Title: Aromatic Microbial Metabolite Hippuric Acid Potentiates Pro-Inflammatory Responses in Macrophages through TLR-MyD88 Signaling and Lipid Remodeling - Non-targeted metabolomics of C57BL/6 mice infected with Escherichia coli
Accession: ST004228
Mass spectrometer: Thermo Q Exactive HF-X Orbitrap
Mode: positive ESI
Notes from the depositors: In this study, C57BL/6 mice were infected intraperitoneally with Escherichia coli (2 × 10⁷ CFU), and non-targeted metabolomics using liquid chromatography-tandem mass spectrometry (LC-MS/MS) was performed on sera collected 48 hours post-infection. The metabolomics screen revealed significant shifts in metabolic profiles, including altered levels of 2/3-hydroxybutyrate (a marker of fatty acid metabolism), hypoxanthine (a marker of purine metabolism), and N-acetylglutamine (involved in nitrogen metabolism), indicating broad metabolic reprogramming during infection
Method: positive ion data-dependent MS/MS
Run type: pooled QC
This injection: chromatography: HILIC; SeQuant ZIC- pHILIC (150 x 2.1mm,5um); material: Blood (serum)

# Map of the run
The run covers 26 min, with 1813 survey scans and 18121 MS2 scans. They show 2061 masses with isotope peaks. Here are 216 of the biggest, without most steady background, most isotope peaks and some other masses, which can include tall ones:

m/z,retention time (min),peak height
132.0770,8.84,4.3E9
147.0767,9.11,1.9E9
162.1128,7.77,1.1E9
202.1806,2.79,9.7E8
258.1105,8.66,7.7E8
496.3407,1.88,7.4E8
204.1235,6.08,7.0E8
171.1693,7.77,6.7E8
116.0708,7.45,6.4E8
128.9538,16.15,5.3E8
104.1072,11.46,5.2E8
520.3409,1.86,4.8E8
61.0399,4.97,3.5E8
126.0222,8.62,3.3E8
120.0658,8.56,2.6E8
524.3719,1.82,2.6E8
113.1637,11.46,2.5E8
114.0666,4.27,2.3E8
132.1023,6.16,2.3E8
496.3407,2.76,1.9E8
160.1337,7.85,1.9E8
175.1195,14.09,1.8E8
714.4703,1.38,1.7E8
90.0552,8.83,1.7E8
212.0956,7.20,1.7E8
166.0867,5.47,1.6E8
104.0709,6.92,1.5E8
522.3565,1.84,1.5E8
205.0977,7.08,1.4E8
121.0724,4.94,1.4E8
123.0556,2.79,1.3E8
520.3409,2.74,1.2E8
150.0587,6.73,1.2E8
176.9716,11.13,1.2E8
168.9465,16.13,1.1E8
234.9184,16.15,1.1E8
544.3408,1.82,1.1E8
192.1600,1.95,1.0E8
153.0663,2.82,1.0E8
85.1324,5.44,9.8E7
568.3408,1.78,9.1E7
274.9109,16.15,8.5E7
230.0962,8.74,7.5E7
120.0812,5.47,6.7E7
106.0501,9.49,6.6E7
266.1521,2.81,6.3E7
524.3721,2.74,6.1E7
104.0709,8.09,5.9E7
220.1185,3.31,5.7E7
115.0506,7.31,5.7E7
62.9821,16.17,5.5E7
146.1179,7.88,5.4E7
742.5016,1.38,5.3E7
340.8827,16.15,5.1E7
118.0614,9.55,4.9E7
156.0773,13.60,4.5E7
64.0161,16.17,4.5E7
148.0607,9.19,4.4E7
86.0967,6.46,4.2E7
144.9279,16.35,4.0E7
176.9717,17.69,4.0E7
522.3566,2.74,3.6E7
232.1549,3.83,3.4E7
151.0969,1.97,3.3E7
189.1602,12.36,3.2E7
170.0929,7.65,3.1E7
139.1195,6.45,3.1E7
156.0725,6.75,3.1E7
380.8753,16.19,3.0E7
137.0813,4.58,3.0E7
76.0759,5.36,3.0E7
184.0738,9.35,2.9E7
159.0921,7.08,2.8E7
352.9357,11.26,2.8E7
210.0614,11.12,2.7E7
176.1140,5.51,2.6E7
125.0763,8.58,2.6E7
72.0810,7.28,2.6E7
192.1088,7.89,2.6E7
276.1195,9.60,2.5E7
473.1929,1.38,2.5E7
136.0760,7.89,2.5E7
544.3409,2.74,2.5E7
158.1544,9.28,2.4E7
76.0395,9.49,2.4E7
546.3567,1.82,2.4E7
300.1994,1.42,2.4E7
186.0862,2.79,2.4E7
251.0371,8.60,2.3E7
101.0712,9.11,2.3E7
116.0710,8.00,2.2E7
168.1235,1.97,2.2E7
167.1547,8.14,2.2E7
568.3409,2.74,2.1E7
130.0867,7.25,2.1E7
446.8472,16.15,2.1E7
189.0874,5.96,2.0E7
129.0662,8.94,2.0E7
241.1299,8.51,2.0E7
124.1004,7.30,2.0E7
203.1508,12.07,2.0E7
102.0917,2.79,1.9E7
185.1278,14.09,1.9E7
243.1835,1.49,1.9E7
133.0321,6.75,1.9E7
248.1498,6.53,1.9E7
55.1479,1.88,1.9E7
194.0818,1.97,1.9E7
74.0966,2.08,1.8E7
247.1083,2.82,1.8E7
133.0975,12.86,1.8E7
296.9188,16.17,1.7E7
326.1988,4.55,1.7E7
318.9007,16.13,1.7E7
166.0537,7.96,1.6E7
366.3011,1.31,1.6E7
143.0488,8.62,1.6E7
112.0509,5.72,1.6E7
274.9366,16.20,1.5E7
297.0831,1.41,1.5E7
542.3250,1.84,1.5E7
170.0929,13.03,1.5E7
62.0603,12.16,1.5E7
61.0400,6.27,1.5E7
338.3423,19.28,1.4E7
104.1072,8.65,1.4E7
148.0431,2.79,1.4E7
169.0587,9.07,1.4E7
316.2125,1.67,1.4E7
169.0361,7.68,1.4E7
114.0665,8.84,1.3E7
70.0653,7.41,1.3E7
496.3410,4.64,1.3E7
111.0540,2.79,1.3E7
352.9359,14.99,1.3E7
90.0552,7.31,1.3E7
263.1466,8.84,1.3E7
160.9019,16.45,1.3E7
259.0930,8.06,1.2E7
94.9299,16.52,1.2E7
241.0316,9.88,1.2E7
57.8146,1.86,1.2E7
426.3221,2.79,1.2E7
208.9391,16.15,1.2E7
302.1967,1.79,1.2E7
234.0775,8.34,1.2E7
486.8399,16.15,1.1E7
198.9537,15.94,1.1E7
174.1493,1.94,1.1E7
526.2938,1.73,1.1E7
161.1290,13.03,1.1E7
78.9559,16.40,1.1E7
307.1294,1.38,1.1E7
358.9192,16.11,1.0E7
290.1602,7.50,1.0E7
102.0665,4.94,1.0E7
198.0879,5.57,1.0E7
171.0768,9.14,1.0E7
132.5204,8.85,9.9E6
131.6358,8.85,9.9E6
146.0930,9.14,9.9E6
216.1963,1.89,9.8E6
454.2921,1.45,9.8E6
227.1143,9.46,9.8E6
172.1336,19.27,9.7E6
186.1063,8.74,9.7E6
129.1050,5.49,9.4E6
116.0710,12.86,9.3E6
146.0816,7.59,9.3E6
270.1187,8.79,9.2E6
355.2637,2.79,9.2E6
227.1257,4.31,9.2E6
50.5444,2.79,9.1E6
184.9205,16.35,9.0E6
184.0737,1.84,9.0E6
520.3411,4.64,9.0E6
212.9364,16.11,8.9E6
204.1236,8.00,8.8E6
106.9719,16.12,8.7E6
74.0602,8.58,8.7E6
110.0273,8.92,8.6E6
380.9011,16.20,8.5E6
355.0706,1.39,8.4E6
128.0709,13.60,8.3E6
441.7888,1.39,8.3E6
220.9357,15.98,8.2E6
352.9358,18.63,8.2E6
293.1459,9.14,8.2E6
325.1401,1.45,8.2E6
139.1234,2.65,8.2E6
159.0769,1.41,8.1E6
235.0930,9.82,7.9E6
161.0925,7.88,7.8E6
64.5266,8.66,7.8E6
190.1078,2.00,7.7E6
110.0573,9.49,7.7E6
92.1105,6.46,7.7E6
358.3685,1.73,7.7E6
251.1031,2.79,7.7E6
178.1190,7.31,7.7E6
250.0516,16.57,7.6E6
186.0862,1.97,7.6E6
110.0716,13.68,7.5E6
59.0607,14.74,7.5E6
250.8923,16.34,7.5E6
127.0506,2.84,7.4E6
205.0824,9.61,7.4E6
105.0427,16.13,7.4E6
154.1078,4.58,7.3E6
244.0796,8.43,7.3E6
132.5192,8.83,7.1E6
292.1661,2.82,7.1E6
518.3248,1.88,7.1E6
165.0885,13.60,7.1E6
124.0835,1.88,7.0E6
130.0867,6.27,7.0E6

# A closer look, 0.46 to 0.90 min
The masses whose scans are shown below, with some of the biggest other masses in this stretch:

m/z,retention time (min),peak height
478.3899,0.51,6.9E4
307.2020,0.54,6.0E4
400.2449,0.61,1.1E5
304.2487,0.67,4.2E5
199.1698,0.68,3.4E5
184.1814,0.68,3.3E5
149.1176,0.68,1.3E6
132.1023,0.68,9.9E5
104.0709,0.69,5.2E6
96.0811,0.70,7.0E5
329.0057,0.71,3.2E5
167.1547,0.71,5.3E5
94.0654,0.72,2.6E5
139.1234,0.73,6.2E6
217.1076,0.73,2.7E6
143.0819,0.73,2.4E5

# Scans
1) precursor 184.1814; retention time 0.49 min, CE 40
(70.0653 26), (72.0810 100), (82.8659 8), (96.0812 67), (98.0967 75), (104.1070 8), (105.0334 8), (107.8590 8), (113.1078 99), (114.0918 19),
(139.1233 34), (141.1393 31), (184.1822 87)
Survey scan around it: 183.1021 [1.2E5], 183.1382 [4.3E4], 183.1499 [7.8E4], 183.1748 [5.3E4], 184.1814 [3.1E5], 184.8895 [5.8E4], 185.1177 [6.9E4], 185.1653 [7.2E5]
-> Ion formula C10H22N3+; adduct and structure open. Confidence 0.99.
Ranked candidates for C10H21N3 [M+H]+: N'-(3,4,5,6-tetrahydro-2H-azepin-7-yl)butane-1,4-diamine, NCCCCNC1=NCCCCC1: 0.17 | something else: 0.83

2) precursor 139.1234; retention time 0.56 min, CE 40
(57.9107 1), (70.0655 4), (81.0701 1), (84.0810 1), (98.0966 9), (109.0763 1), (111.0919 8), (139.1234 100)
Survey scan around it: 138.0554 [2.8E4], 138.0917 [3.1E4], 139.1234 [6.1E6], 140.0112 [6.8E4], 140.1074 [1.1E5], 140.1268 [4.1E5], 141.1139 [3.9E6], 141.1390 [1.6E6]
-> Ion formula C8H15N2+; adduct and structure open. Confidence 1.00.

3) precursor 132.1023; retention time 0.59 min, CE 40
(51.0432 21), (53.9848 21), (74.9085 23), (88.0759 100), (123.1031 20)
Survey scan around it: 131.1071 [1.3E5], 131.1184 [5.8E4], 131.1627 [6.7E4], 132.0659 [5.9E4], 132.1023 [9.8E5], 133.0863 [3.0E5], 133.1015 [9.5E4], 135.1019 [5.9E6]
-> Ion formula C6H14NO2+; adduct and structure open. Confidence 0.99.

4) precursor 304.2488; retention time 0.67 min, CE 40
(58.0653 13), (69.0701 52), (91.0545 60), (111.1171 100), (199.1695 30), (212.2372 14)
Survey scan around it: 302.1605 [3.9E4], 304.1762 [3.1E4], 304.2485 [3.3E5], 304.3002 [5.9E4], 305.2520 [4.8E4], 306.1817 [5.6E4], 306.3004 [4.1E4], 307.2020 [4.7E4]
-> Ion formula C16H34NO4+; adduct and structure open. Confidence 0.99.

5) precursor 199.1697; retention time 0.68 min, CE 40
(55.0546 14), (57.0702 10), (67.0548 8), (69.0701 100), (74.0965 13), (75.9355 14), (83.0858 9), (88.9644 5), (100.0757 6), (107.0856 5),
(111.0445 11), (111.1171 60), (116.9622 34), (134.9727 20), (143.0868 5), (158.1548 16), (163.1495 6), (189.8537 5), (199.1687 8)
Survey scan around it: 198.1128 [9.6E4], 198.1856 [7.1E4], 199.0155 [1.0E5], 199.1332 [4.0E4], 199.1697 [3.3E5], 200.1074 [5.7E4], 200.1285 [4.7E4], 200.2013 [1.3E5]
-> Ion formula probably C12H23O2+. The call may need more than this one scan. Confidence 0.84.

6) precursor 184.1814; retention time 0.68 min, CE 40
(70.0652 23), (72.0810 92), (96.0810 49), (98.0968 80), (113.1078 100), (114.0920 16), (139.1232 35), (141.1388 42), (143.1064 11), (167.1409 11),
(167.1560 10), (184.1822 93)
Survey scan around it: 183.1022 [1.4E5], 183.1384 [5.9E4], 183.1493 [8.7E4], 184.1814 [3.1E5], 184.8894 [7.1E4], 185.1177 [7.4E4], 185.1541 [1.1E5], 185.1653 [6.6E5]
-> Ion formula C10H22N3+; adduct and structure open. Confidence 0.99.
Ranked candidates for C10H21N3 [M+H]+: N'-(3,4,5,6-tetrahydro-2H-azepin-7-yl)butane-1,4-diamine, NCCCCNC1=NCCCCC1: 0.17 | something else: 0.83

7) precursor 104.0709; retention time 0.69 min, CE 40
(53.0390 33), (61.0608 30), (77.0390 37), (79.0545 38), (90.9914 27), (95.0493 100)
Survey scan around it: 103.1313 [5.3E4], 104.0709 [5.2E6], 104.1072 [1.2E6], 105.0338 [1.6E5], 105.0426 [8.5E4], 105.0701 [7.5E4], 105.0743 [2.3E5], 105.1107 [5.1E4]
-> Ion formula probably C4H10NO2+. Much of the strong signal is not assigned to this ion.

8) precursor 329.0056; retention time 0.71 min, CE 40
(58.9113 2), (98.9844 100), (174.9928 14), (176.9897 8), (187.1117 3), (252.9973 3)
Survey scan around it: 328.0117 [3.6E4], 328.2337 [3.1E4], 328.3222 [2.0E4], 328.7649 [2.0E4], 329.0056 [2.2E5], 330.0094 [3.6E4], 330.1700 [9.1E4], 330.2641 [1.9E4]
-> Ion formula probably C9H19Cl3O4P+. Confidence 0.86. Class: Organic phosphoric acids and derivatives. What was isolated is the M+2 isotope of that ion.

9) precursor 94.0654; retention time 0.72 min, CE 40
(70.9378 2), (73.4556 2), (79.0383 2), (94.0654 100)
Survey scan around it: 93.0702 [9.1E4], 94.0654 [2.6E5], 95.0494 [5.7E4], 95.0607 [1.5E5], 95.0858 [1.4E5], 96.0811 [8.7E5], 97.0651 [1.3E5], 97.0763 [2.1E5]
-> Ion formula probably C6H8N+. Possibly formed in the source.

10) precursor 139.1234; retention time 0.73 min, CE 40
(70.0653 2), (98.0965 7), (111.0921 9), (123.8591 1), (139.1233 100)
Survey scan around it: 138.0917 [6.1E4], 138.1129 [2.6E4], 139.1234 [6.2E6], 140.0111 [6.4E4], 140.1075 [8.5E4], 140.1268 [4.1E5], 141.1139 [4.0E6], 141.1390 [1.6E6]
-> Ion formula C8H15N2+; adduct and structure open. Confidence 1.00.

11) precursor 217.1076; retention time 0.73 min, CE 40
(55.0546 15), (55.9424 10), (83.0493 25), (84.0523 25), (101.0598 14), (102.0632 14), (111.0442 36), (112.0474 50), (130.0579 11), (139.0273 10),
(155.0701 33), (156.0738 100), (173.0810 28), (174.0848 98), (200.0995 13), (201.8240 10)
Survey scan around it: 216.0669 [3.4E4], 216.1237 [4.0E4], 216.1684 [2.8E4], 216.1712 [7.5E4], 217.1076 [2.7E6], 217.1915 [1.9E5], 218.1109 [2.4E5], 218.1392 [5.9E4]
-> Losses from the precursor: C6H10O5 to 55.0546. Ion formula C10H17O5+; adduct and structure open. Another ion of the same compound would help confirm this. Much of the strong signal is not assigned to this ion.

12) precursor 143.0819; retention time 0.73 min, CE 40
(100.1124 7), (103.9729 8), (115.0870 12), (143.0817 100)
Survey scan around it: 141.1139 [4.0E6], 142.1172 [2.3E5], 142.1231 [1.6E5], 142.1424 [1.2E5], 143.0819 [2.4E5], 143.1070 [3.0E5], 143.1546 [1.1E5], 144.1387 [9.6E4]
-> Losses from the precursor: CO to 115.0870. Ion formula C6H11N2O2+; adduct and structure open. The spectrum may be mixed.

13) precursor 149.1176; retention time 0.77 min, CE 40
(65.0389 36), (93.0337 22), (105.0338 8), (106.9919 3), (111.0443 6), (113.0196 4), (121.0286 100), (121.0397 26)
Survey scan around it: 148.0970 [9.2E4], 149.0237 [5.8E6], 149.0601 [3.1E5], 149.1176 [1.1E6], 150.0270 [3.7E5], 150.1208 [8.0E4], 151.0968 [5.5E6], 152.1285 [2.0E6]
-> Ion formula probably C7H17O3+. The spectrum may be mixed.

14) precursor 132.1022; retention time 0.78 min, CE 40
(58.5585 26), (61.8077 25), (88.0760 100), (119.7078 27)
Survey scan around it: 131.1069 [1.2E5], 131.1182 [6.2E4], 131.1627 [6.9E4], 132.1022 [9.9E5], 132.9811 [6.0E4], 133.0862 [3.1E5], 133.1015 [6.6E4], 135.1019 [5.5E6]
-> Ion formula C6H14NO2+; adduct and structure open. This scan alone may not settle the call. Confidence 0.97.

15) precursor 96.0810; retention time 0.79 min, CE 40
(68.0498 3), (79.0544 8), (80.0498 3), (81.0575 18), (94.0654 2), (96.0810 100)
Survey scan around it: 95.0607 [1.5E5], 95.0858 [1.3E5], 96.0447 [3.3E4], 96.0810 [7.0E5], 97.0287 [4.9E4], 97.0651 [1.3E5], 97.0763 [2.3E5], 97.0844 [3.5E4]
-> Ion formula C6H10N+; adduct and structure open. Confidence 1.00.

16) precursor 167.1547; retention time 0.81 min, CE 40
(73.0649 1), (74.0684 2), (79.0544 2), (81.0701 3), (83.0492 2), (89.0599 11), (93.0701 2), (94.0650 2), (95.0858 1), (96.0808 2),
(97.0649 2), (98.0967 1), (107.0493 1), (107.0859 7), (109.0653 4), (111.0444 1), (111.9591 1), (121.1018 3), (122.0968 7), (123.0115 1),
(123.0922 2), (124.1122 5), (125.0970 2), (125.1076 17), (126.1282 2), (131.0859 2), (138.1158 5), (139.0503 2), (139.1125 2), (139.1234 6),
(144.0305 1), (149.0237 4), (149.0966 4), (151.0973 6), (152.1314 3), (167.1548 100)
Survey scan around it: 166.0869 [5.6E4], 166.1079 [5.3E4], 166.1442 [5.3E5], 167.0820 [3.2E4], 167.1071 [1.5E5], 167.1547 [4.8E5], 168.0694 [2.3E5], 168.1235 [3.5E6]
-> Ion formula C10H19N2+; adduct and structure open. Confidence 0.96.

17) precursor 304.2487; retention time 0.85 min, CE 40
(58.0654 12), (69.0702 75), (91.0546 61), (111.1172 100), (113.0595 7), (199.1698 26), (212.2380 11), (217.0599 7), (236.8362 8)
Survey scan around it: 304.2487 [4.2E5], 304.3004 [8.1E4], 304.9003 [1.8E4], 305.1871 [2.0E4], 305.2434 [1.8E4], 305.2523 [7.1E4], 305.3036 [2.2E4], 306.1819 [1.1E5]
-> Ion formula C16H34NO4+; adduct and structure open. Confidence 0.99.

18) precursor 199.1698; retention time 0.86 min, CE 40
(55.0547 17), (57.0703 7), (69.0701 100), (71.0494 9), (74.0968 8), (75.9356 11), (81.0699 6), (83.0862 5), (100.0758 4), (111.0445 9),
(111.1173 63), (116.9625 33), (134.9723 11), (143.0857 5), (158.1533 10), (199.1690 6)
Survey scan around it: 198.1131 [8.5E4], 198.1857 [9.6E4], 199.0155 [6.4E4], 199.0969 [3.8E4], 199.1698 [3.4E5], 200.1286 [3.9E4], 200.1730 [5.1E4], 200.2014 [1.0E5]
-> Ion formula C12H23O2+; adduct and structure open. Confidence 1.00.

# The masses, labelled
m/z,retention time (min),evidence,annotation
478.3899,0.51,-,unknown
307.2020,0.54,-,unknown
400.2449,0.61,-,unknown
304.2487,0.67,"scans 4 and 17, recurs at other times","C16H34NO4+ (perhaps background, or a peak's tail)"
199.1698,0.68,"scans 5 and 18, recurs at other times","tentatively C12H23O2+ (perhaps background, or a peak's tail)"
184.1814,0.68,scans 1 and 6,C10H22N3+
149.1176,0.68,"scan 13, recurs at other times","tentatively C7H17O3+ (the spectrum may be mixed) (perhaps background, or a peak's tail)"
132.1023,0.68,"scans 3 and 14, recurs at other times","C6H14NO2+ (perhaps background, or a peak's tail)"
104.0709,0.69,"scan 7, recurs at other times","tentatively C4H10NO2+ (the spectrum may be mixed) (perhaps background, or a peak's tail)"
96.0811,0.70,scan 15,C6H10N+
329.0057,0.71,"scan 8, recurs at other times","perhaps an isotope peak of C9H19Cl3O4P+ (perhaps background, or a peak's tail)"
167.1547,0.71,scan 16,C10H19N2+
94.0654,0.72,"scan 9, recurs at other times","tentatively C6H8N+ (perhaps background, or a peak's tail)"
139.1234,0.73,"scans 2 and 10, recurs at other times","C8H15N2+ (perhaps background, or a peak's tail)"
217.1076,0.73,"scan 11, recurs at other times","probably C10H17O5+ (the spectrum may be mixed) (perhaps background, or a peak's tail)"
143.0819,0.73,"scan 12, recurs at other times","probably C6H11N2O2+ (the spectrum may be mixed) (perhaps background, or a peak's tail)"